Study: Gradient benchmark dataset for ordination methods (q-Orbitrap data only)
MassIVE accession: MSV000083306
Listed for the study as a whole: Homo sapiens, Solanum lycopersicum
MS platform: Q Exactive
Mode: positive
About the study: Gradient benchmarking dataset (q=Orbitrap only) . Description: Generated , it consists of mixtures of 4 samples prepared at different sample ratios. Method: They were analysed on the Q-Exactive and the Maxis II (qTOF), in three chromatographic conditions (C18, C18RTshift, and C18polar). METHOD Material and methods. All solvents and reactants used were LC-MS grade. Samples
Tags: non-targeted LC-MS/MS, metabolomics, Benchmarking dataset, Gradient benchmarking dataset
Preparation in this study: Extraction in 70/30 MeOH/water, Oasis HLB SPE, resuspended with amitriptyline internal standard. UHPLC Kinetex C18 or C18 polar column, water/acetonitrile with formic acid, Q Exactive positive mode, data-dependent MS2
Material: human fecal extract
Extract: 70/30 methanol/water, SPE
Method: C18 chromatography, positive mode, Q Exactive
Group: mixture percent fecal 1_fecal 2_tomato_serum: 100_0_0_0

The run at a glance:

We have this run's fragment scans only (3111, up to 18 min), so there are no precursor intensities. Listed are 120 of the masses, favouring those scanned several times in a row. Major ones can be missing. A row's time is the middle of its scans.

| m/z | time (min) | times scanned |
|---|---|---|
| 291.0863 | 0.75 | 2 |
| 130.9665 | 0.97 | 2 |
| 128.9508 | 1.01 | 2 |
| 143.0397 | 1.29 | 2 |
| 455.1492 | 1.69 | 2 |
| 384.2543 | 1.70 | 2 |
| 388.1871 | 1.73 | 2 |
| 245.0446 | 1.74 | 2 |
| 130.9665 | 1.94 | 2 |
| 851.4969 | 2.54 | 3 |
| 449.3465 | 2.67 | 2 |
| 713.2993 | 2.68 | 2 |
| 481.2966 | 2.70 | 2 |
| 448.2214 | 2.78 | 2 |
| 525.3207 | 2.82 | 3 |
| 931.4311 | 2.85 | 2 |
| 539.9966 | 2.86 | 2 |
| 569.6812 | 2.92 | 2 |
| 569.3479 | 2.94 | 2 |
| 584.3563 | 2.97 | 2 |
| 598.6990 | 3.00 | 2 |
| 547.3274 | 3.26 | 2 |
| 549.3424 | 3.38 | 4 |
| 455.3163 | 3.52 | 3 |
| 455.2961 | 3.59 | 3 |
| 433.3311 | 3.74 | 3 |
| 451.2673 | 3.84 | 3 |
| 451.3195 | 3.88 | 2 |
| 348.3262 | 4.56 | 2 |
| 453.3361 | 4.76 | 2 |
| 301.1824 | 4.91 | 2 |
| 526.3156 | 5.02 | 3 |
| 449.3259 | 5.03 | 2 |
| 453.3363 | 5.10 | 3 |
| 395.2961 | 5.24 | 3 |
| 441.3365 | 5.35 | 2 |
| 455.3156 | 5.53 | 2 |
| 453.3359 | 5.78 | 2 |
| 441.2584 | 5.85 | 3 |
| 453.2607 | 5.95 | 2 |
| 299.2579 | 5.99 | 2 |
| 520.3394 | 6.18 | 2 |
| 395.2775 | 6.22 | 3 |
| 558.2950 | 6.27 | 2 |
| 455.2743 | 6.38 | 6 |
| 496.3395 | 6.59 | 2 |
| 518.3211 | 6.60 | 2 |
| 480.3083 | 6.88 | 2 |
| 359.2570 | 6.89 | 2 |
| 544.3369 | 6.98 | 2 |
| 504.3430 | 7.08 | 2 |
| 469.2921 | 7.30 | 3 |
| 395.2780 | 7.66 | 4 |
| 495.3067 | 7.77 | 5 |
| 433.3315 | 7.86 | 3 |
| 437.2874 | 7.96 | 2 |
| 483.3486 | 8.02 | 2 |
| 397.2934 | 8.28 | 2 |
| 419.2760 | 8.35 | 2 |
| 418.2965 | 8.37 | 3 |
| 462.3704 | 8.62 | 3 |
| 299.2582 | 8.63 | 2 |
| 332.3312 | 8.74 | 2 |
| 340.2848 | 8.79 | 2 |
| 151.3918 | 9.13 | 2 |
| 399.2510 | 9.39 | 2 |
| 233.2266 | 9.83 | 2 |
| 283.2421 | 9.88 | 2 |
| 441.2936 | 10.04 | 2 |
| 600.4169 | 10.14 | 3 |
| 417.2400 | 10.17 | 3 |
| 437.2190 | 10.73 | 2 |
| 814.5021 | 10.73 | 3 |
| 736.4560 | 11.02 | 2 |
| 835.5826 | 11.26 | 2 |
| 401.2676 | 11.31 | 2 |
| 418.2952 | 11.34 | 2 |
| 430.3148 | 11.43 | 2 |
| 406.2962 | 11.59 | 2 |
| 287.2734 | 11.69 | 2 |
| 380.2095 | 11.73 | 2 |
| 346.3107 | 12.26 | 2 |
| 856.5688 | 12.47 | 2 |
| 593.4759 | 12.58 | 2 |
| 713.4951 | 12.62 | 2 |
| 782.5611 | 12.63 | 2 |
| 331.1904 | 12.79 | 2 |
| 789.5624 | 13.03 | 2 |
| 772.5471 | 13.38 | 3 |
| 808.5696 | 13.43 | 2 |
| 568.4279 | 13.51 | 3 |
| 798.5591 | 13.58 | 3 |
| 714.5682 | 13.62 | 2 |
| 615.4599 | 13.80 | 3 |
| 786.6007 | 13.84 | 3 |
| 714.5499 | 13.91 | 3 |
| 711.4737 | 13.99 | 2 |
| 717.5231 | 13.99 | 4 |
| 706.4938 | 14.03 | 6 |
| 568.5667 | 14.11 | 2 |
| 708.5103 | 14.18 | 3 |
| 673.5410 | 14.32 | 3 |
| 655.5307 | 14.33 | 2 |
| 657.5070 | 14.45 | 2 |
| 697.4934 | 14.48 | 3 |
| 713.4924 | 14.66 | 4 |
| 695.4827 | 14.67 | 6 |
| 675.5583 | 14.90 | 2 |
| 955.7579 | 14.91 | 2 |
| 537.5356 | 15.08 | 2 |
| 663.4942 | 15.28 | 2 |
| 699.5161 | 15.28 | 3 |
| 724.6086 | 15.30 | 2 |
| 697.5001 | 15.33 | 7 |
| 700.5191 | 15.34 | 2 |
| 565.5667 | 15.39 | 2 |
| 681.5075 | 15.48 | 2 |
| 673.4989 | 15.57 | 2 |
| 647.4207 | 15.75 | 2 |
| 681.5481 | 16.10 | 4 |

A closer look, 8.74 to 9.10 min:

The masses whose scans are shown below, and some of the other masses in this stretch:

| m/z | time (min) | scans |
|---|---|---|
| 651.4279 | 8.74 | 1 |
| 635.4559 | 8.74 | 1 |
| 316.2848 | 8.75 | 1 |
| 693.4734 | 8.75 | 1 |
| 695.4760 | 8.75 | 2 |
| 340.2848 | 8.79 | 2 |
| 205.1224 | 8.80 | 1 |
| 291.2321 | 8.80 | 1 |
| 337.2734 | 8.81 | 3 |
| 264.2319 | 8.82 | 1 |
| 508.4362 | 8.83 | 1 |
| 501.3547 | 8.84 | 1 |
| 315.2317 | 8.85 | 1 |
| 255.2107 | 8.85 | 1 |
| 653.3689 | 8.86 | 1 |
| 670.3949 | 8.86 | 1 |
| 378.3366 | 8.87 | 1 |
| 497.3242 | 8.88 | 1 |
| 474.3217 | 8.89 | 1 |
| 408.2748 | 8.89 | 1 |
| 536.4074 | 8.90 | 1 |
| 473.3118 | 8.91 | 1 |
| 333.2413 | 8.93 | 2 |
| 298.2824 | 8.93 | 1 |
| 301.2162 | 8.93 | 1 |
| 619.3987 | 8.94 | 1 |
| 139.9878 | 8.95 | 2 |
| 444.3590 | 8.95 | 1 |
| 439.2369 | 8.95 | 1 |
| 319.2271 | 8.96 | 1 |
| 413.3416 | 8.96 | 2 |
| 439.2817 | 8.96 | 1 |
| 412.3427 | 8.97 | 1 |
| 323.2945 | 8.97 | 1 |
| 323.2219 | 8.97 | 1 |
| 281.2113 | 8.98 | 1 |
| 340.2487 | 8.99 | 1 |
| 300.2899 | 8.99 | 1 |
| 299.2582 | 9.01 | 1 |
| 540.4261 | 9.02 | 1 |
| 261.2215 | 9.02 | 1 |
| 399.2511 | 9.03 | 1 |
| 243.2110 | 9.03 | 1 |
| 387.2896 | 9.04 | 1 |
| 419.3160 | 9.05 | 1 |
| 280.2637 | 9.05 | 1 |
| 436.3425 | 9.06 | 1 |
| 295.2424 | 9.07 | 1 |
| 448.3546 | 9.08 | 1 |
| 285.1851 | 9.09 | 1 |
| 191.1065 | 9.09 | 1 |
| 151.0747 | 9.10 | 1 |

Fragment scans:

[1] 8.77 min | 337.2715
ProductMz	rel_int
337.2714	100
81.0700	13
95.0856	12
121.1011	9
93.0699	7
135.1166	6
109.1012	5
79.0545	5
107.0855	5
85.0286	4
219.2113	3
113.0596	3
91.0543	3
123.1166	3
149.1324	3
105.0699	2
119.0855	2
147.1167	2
Fragments with one fitting formula: 119.0855 C9H11+, 113.0596 C6H9O2+, 109.1012 C8H13+, 107.0855 C8H11+, 105.0699 C8H9+, 95.0856 C7H11+, 93.0699 C7H9+, 91.0543 C7H7+, 85.0286 C4H5O2+, 81.0700 C6H9+, 79.0545 C6H7+. Formula candidates: C19H38NaO3+ 0.19. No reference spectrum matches. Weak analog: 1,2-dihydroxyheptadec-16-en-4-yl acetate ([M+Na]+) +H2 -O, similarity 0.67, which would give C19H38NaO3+.

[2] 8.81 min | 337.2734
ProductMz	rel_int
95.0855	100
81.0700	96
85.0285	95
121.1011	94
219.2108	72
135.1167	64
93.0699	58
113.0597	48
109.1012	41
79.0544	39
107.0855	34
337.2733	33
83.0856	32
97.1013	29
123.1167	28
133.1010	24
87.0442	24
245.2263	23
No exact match. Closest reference: FA 20:2 ([M+H]+ 309.2788), shifted by +27.9949 (+CO). Ion C21H37O3+, neutral C21H36O3. Treat the relationship as a lead only.
Peak formulas, by exact mass: 79.0544 C6H7+; 81.0700 C6H9+; 83.0856 C6H11+; 93.0699 C7H9+; 95.0855 C7H11+; 97.1013 C7H13+; 107.0855 C8H11+; 109.1012 C8H13+; 113.0597 C6H9O2+; 337.2733 C21H37O3+ precursor

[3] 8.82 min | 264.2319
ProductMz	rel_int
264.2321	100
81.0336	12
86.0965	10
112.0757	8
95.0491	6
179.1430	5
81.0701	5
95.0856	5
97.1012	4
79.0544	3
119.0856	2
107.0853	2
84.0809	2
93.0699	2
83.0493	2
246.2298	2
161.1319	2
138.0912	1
A weak lead: FA 12:2 amide of piperidine, C17H29NO, [M+H]+.
Peak formulas, by exact mass: 79.0544 C6H7+ (C11H23NO lost); 81.0336 C5H5O+ (C12H25N lost); 81.0701 C6H9+ (C11H21NO lost); 83.0493 C5H7O+ (C12H23N lost); 84.0809 C5H10N+ (C12H20O lost); 86.0965 C5H12N+ (C12H18O lost); 93.0699 C7H9+ (C10H21NO lost); 95.0491 C6H7O+ (C11H23N lost); 95.0856 C7H11+ (C10H19NO lost); 97.1012 C7H13+ (C10H17NO lost); 107.0853 C8H11+ (C9H19NO lost); 112.0757 C6H10NO+ (C11H20 lost); 119.0856 C9H11+ (C8H19NO lost); 138.0912 C8H12NO+ (C9H18 lost); 161.1319 C12H17+ (C5H13NO lost); 179.1430 C12H19O+ (C5H11N lost); 264.2321 C17H30NO+ precursor

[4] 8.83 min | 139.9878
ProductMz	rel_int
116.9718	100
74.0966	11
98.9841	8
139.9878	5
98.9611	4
Likely inorganic or metal-containing ion.

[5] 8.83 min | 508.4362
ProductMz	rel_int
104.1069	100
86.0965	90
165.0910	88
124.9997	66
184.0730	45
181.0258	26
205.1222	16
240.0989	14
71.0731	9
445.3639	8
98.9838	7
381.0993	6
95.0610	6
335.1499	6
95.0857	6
Formula candidates: C31H58NO4+ 0.63. If C31H58NO4+: assigned product ions: 205.1222 C13H17O2+, 165.0910 C10H13O2+, 104.1069 C5H14NO+, 95.0857 C7H11+, 86.0965 C5H12N+. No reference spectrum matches.

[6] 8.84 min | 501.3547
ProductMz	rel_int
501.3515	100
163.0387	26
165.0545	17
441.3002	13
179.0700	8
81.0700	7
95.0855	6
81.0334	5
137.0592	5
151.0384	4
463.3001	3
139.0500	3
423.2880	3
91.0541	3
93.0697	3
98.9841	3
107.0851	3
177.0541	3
Fragments with one fitting formula: 139.0500 C6H7N2O2+, 107.0851 C8H11+, 95.0855 C7H11+, 93.0697 C7H9+, 91.0541 C7H7+, 81.0700 C6H9+, 81.0334 C5H5O+. No confident formula. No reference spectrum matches.

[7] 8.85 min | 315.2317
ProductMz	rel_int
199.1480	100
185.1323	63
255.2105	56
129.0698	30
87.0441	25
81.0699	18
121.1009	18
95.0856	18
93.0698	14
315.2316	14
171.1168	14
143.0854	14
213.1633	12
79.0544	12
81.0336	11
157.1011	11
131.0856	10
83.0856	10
Tentatively Methyl dehydroabietate, COC(=O)C1(C)CCCC2(C)c3ccc(C(C)C)cc3CCC12 (C21H30O2, [M+H]+).
Possible structures for C21H30O2 [M+H]+ (probability): Methyl dehydroabietate, COC(=O)C1(C)CCCC2(C)c3ccc(C(C)C)cc3CCC12 67%; none of these 33%
Peak formulas, by exact mass: 79.0544 C6H7+; 81.0336 C5H5O+; 81.0699 C6H9+; 83.0856 C6H11+; 87.0441 C4H7O2+; 93.0698 C7H9+; 95.0856 C7H11+; 129.0698 C10H9+ (C11H22O2 lost); 131.0856 C10H11+ (C11H20O2 lost); 143.0854 C11H11+ (C10H20O2 lost); 157.1011 C12H13+ (C9H18O2 lost); 171.1168 C13H15+ (C8H16O2 lost); 185.1323 C14H17+ (C7H14O2 lost); 199.1480 C15H19+ (C6H12O2 lost); 213.1633 C16H21+ (C5H10O2 lost); 255.2105 C19H27+ (C2H4O2 lost); 315.2316 C21H31O2+ precursor

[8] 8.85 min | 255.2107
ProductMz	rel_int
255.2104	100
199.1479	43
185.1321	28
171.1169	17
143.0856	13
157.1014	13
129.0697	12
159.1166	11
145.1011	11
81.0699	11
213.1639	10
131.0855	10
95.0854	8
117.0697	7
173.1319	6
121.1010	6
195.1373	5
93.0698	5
Composition C19H27+; not identified further.
Peak formulas, by exact mass: 81.0699 C6H9+ (C13H18 lost); 93.0698 C7H9+ (C12H18 lost); 95.0854 C7H11+ (C12H16 lost); 117.0697 C9H9+ (C10H18 lost); 129.0697 C10H9+ (C9H18 lost); 131.0855 C10H11+ (C9H16 lost); 143.0856 C11H11+ (C8H16 lost); 145.1011 C11H13+ (C8H14 lost); 157.1014 C12H13+ (C7H14 lost); 159.1166 C12H15+ (C7H12 lost); 171.1169 C13H15+ (C6H12 lost); 173.1319 C13H17+ (C6H10 lost); 185.1321 C14H17+ (C5H10 lost); 199.1479 C15H19+ (C4H8 lost); 213.1639 C16H21+ (C3H6 lost); 255.2104 C19H27+ precursor

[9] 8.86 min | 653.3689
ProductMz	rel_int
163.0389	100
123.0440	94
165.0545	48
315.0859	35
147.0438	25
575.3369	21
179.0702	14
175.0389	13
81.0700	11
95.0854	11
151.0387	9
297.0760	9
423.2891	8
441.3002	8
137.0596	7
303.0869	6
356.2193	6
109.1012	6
Ion formula probably C38H53O9+.
Peak formulas, by exact mass: 81.0700 C6H9+; 95.0854 C7H11+; 109.1012 C8H13+; 123.0440 C7H7O2+; 137.0596 C8H9O2+; 147.0438 C9H7O2+; 151.0387 C8H7O3+; 163.0389 C9H7O3+; 165.0545 C9H9O3+; 175.0389 C10H7O3+; 179.0702 C10H11O3+; 297.0760 C17H13O5+; 303.0869 C16H15O6+; 315.0859 C17H15O6+; 423.2891 C28H39O3+; 441.3002 C28H41O4+; 575.3369 C36H47O6+ (C2H6O3 lost)

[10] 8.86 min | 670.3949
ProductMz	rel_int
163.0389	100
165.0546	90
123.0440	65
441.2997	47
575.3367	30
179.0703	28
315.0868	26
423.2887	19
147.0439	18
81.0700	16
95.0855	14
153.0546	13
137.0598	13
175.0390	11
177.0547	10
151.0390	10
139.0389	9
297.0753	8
Ion formula probably C38H56NO9+. Another ion of the same compound would help confirm this.
Peak formulas, by exact mass: 81.0700 C6H9+; 95.0855 C7H11+; 123.0440 C7H7O2+; 137.0598 C8H9O2+; 139.0389 C7H7O3+; 147.0439 C9H7O2+; 151.0390 C8H7O3+; 153.0546 C8H9O3+; 163.0389 C9H7O3+; 165.0546 C9H9O3+; 175.0390 C10H7O3+; 177.0547 C10H9O3+; 179.0703 C10H11O3+; 297.0753 C17H13O5+; 315.0868 C17H15O6+; 423.2887 C28H39O3+; 441.2997 C28H41O4+; 575.3367 C36H47O6+

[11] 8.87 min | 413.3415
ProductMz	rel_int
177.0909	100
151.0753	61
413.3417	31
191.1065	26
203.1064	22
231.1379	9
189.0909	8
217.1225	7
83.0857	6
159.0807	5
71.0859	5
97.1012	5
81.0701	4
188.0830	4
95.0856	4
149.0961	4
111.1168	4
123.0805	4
Composition C28H45O2+; not identified further. Likely class: Prenol lipids. A better scan would help confirm this.
Peak formulas, by exact mass: 71.0859 C5H11+; 81.0701 C6H9+; 83.0857 C6H11+; 95.0856 C7H11+; 97.1012 C7H13+; 151.0753 C9H11O2+; 159.0807 C11H11O+; 177.0909 C11H13O2+; 189.0909 C12H13O2+; 191.1065 C12H15O2+; 203.1064 C13H15O2+; 217.1225 C14H17O2+ (C14H28 lost); 231.1379 C15H19O2+ (C13H26 lost); 413.3417 C28H45O2+ precursor

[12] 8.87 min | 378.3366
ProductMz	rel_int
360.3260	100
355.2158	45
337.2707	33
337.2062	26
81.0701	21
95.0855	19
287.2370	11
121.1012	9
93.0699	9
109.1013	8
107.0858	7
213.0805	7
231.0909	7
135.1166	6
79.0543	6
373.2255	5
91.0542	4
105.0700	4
A weak lead: FA 20:3;O amide of isobutylamine, C24H43NO2, [M+H]+.
Peak formulas, by exact mass: 79.0543 C6H7+; 81.0701 C6H9+; 91.0542 C7H7+; 93.0699 C7H9+; 95.0855 C7H11+; 105.0700 C8H9+; 107.0858 C8H11+; 109.1013 C8H13+; 360.3260 C24H42NO+ (H2O lost)

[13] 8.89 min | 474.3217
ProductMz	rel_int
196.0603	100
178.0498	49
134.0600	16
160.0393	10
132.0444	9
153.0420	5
Level 4: C28H44NO5+.
Peak formulas, by exact mass: 132.0444 C8H6NO+; 134.0600 C8H8NO+; 160.0393 C9H6NO2+; 178.0498 C9H8NO3+; 196.0603 C9H10NO4+

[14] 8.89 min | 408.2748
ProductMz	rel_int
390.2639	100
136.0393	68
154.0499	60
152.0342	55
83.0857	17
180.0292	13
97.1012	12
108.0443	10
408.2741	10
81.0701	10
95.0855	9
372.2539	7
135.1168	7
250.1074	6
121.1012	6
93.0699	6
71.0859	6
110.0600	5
Composition C23H38NO5+; not identified further. Likely class: Benzene and substituted derivatives.
Peak formulas, by exact mass: 71.0859 C5H11+; 81.0701 C6H9+; 83.0857 C6H11+; 93.0699 C7H9+; 95.0855 C7H11+; 97.1012 C7H13+; 108.0443 C6H6NO+; 110.0600 C6H8NO+; 136.0393 C7H6NO2+; 152.0342 C7H6NO3+; 154.0499 C7H8NO3+; 180.0292 C8H6NO4+; 250.1074 C13H16NO4+ (C10H22O lost); 372.2539 C23H34NO3+ (2 H2O lost); 390.2639 C23H36NO4+ (H2O lost); 408.2741 C23H38NO5+ precursor

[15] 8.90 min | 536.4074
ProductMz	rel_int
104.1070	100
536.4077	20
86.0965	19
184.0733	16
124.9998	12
Likely the lipid LPC O-20:1 (C28H58NO6P, [M+H]+).
Peak formulas, by exact mass: 86.0965 C5H12N+; 104.1070 C5H14NO+; 124.9998 C2H6O4P+; 184.0733 C5H15NO4P+; 536.4077 C28H59NO6P+ precursor

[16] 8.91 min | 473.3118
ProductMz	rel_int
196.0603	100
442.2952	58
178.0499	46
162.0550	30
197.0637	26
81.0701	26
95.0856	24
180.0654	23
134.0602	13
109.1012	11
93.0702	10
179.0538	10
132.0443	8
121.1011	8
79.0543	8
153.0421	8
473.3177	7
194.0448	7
Fragments with one fitting formula: 109.1012 C8H13+, 95.0856 C7H11+, 93.0702 C7H9+, 81.0701 C6H9+, 79.0543 C6H7+. Formula candidates: C26H41N4O4+ 0.11. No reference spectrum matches.

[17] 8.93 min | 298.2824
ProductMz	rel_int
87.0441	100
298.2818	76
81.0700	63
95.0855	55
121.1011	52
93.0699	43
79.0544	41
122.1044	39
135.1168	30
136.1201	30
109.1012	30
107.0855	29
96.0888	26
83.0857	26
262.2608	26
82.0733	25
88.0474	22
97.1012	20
Ion formula probably C19H37O2+. The selected precursor is its M+1 isotope peak.

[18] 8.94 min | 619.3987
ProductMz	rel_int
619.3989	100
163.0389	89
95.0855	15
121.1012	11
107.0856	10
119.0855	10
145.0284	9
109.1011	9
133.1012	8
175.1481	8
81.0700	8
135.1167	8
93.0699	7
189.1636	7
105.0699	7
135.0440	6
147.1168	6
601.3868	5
[M+H]+ of C39H54O6; a weak lead is 3beta-O-cis-caffeoylbetulinic acid, C=C(C)C1CCC2(C(=O)O)CCC3(C)C(CCC4C5(C)CCC(OC(=O)C=Cc6ccc(O)c(O)c6)C(C)(C)C5CCC43C)C12 or something close to it.
Possible structures for C39H54O6 [M+H]+ (probability): 3beta-O-cis-caffeoylbetulinic acid, C=C(C)C1CCC2(C(=O)O)CCC3(C)C(CCC4C5(C)CCC(OC(=O)C=Cc6ccc(O)c(O)c6)C(C)(C)C5CCC43C)C12 15%; none of these 85%
Peak formulas, by exact mass: 81.0700 C6H9+; 93.0699 C7H9+; 95.0855 C7H11+; 105.0699 C8H9+; 107.0856 C8H11+; 109.1011 C8H13+; 119.0855 C9H11+; 135.0440 C8H7O2+; 145.0284 C9H5O2+; 147.1168 C11H15+; 163.0389 C9H7O3+; 175.1481 C13H19+; 189.1636 C14H21+; 601.3868 C39H53O5+ (H2O lost); 619.3989 C39H55O6+ precursor

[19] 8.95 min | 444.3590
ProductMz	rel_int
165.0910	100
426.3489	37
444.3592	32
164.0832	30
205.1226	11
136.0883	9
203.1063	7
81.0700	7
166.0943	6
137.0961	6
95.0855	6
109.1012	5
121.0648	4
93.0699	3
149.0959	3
Formula only (level 4): C27H45N3O2, [M+H]+.
Peak formulas, by exact mass: 81.0700 C6H9+; 95.0855 C7H11+; 109.1012 C8H13+; 121.0648 C8H9O+; 137.0961 C9H13O+; 164.0832 C10H12O2+•; 165.0910 C10H13O2+; 203.1063 C13H15O2+; 205.1226 C13H17O2+; 426.3489 C27H44N3O+ (H2O lost); 444.3592 C27H46N3O2+ precursor

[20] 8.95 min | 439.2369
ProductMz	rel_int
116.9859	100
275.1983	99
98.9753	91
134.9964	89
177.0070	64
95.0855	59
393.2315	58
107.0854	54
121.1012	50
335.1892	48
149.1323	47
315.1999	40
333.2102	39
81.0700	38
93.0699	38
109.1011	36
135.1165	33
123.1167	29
Neutral losses: CH2O2 to 393.2315. Fragments with one fitting formula: 149.1323 C11H17+, 109.1011 C8H13+, 107.0854 C8H11+, 95.0855 C7H11+, 93.0699 C7H9+, 81.0700 C6H9+. No confident formula. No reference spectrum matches.

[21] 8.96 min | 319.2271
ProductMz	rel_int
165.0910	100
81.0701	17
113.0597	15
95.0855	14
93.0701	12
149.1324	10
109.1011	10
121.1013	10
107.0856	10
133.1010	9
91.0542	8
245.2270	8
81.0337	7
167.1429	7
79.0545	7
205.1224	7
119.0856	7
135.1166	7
C20H31O3+; most likely C20H30O3 as [M+H]+. No structure assigned.
Peak formulas, by exact mass: 79.0545 C6H7+; 81.0337 C5H5O+; 81.0701 C6H9+; 91.0542 C7H7+; 93.0701 C7H9+; 95.0855 C7H11+; 107.0856 C8H11+; 109.1011 C8H13+; 113.0597 C6H9O2+; 119.0856 C9H11+; 149.1324 C11H17+ (C9H14O3 lost); 165.0910 C10H13O2+ (C10H18O lost); 167.1429 C11H19O+ (C9H12O2 lost); 205.1224 C13H17O2+ (C7H14O lost); 245.2270 C18H29+ (C2H2O3 lost)

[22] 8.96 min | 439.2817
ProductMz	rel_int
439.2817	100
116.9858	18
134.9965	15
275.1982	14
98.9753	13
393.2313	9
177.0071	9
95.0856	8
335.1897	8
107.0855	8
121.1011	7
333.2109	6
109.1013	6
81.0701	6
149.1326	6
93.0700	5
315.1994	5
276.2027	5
Composition C21H44O7P+; not identified further. A better scan would help confirm this.

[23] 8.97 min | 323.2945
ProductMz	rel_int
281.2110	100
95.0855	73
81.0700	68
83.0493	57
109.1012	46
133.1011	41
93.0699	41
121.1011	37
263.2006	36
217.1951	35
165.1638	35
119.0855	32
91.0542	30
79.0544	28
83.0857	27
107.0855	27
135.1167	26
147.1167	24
Composition C21H39O2+; not identified further. Another ion of the same compound would help confirm this.
Peak formulas, by exact mass: 79.0544 C6H7+; 81.0700 C6H9+; 83.0493 C5H7O+; 83.0857 C6H11+; 91.0542 C7H7+; 93.0699 C7H9+; 95.0855 C7H11+; 107.0855 C8H11+; 109.1012 C8H13+; 119.0855 C9H11+; 147.1167 C11H15+; 165.1638 C12H21+ (C9H18O2 lost)

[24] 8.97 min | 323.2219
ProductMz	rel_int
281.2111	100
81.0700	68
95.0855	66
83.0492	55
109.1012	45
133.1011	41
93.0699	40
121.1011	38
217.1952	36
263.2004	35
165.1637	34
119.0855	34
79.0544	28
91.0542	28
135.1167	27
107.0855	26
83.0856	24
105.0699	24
Composition C19H31O4+; not identified further.
Peak formulas, by exact mass: 79.0544 C6H7+; 81.0700 C6H9+; 83.0492 C5H7O+; 83.0856 C6H11+; 91.0542 C7H7+; 93.0699 C7H9+; 95.0855 C7H11+; 105.0699 C8H9+; 107.0855 C8H11+; 109.1012 C8H13+; 119.0855 C9H11+; 165.1637 C12H21+ (C7H10O4 lost); 217.1952 C16H25+ (C3H6O4 lost); 263.2004 C17H27O2+ (C2H4O2 lost); 281.2111 C17H29O3+ (C2H2O lost)

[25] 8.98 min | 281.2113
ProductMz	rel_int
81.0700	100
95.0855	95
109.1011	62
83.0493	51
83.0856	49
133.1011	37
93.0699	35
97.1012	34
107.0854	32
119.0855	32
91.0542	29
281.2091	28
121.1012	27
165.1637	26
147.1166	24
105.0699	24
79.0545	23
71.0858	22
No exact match. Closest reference: FA 17:2;O ([M+H-H2O]+ 265.2162), shifted by +15.9949 (+O). Ion formula C17H29O3+. Treat the relationship as a lead only.
Peak formulas, by exact mass: 79.0545 C6H7+; 81.0700 C6H9+; 83.0856 C6H11+ (C11H18O3 lost); 91.0542 C7H7+ (C10H22O3 lost); 93.0699 C7H9+ (C10H20O3 lost); 95.0855 C7H11+ (C10H18O3 lost); 97.1012 C7H13+ (C10H16O3 lost); 105.0699 C8H9+ (C9H20O3 lost); 107.0854 C8H11+ (C9H18O3 lost); 109.1011 C8H13+ (C9H16O3 lost); 119.0855 C9H11+ (C8H18O3 lost); 147.1166 C11H15+ (C6H14O3 lost); 281.2091 C17H29O3+ precursor

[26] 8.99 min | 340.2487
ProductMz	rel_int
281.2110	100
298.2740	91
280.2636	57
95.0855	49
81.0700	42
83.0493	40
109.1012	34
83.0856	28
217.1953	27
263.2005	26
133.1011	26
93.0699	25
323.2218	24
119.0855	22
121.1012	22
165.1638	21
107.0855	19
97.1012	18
Ion formula probably C19H34NO4+. Another ion of the same compound would help confirm this.
Peak formulas, by exact mass: 81.0700 C6H9+; 83.0493 C5H7O+; 83.0856 C6H11+; 93.0699 C7H9+; 95.0855 C7H11+; 97.1012 C7H13+; 107.0855 C8H11+; 109.1012 C8H13+; 119.0855 C9H11+; 165.1638 C12H21+ (C7H13NO4 lost); 217.1953 C16H25+ (C3H9NO4 lost); 263.2005 C17H27O2+ (C2H7NO2 lost); 281.2110 C17H29O3+ (C2H5NO lost); 323.2218 C19H31O4+ (NH3 lost)

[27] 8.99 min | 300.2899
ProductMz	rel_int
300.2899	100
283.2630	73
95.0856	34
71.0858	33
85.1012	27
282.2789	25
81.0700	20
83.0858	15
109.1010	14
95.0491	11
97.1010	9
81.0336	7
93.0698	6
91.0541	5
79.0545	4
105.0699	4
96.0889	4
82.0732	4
[M+H]+ of C18H37NO2; probably Palmitoylethanolamide, CCCCCCCCCCCCCCCC(=O)NCCO or a near isomer. Likely class: Organonitrogen compounds.
Possible structures for C18H37NO2 [M+H]+ (probability): Palmitoylethanolamide, CCCCCCCCCCCCCCCC(=O)NCCO 37%; 2-aminoethyl hexadecanoate, CCCCCCCCCCCCCCCC(=O)OCCN 4%; none of these 59%
Peak formulas, by exact mass: 71.0858 C5H11+; 79.0545 C6H7+; 81.0336 C5H5O+; 81.0700 C6H9+; 83.0858 C6H11+; 85.1012 C6H13+; 91.0541 C7H7+; 93.0698 C7H9+; 95.0491 C6H7O+; 95.0856 C7H11+; 97.1010 C7H13+; 105.0699 C8H9+; 109.1010 C8H13+; 282.2789 C18H36NO+ (H2O lost); 283.2630 C18H35O2+ (NH3 lost); 300.2899 C18H38NO2+ precursor

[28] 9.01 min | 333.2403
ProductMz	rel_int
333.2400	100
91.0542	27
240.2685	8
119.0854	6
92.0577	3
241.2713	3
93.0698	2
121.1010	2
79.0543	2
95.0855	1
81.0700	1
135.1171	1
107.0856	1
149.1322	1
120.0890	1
A weak lead: FA 19:2;O, C19H34O3, [M+Na]+.
Peak formulas, by exact mass: 79.0543 C6H7+; 81.0700 C6H9+; 91.0542 C7H7+; 93.0698 C7H9+; 95.0855 C7H11+; 119.0854 C9H11+; 333.2400 C19H34NaO3+ precursor

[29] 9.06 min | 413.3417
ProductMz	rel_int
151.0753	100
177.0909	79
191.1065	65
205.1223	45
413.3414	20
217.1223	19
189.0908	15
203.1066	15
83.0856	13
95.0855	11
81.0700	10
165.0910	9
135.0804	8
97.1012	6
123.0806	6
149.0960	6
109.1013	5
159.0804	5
Composition C28H45O2+; not identified further. A better scan would help confirm this.
Peak formulas, by exact mass: 81.0700 C6H9+; 83.0856 C6H11+; 95.0855 C7H11+; 97.1012 C7H13+; 109.1013 C8H13+; 123.0806 C8H11O+; 135.0804 C9H11O+; 149.0960 C10H13O+; 151.0753 C9H11O2+; 159.0804 C11H11O+; 165.0910 C10H13O2+; 177.0909 C11H13O2+; 189.0908 C12H13O2+; 191.1065 C12H15O2+; 203.1066 C13H15O2+; 205.1223 C13H17O2+; 217.1223 C14H17O2+ (C14H28 lost); 413.3414 C28H45O2+ precursor

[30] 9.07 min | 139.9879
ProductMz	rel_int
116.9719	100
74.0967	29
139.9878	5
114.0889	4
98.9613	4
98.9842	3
Likely inorganic or metal-containing ion.

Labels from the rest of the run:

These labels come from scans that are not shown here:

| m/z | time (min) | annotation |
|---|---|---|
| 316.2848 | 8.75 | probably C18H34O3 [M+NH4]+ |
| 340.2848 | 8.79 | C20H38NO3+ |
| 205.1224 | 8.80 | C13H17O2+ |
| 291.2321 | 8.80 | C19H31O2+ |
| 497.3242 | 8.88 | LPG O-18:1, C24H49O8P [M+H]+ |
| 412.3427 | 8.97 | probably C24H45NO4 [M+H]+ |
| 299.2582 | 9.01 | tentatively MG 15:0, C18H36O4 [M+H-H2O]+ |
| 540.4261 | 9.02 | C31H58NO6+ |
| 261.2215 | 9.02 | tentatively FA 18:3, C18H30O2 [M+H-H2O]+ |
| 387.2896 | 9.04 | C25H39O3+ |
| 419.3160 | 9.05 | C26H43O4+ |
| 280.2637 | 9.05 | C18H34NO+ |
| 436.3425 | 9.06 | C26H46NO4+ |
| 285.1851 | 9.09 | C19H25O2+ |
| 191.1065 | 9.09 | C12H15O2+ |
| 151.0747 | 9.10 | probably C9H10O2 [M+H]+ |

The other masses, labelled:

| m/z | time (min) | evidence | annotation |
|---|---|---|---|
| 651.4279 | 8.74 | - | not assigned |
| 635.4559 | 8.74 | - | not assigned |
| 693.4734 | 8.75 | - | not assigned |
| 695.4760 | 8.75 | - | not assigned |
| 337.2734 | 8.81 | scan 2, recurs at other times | probably C21H36O3 [M+H]+ (perhaps background, or a peak's tail) |
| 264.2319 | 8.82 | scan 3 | tentatively FA 12:2 amide of piperidine, C17H29NO [M+H]+ |
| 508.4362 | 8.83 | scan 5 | not assigned |
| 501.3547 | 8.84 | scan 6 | not assigned |
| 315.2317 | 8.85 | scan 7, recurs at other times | tentatively Methyl dehydroabietate, C21H30O2 [M+H]+ (perhaps background, or a peak's tail) |
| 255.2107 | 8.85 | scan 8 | C19H27+ |
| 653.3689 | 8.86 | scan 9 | tentatively C38H53O9+ |
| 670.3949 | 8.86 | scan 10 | tentatively C38H56NO9+ |
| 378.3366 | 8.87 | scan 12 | tentatively FA 20:3;O amide of isobutylamine, C24H43NO2 [M+H]+ |
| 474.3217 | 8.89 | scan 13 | C28H44NO5+ |
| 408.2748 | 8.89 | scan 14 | C23H38NO5+ |
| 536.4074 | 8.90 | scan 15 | likely LPC O-20:1, C28H58NO6P [M+H]+ |
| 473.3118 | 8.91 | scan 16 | not assigned |
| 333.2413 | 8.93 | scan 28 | tentatively FA 19:2;O, C19H34O3 [M+Na]+ |
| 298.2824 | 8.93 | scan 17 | perhaps an isotope peak of C19H37O2+ |
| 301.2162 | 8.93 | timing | probably [M+H-H2O]+ of the molecule that gives 319.2271 (C20H30O3) |
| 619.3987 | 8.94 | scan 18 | tentatively 3beta-O-cis-caffeoylbetulinic acid or an isomer, C39H54O6 [M+H]+ |
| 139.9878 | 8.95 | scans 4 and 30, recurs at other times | probably an inorganic or metal-containing ion (perhaps background, or a peak's tail) |
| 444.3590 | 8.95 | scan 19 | probably C27H45N3O2 [M+H]+ |
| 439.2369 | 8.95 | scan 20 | not assigned |
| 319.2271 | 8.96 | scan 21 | probably C20H30O3 [M+H]+ |
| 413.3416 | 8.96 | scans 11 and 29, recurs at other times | probably C28H45O2+ (perhaps background, or a peak's tail) |
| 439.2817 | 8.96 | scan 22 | probably C21H44O7P+ |
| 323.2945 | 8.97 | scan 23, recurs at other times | probably C21H39O2+ (perhaps background, or a peak's tail) |
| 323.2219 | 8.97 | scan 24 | C19H31O4+ |
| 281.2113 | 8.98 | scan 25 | C17H29O3+ |
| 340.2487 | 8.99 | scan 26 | tentatively C19H34NO4+ |
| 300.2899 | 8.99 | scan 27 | likely Palmitoylethanolamide or an isomer, C18H37NO2 [M+H]+ |
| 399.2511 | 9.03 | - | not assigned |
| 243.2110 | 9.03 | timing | probably [M+H-2H2O]+ of the molecule that gives 261.2215 (tentatively FA 18:3) |
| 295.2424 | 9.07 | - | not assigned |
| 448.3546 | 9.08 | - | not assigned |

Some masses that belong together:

- At 8.96 min, 2 masses probably come from one molecule, C20H30O3: 319.2271 [M+H]+ and 301.2162 [M+H-H2O]+.
- At 9.02 min, 2 masses probably come from one molecule, tentatively FA 18:3 (C18H30O2): 261.2215 [M+H-H2O]+ and 243.2110 [M+H-2H2O]+.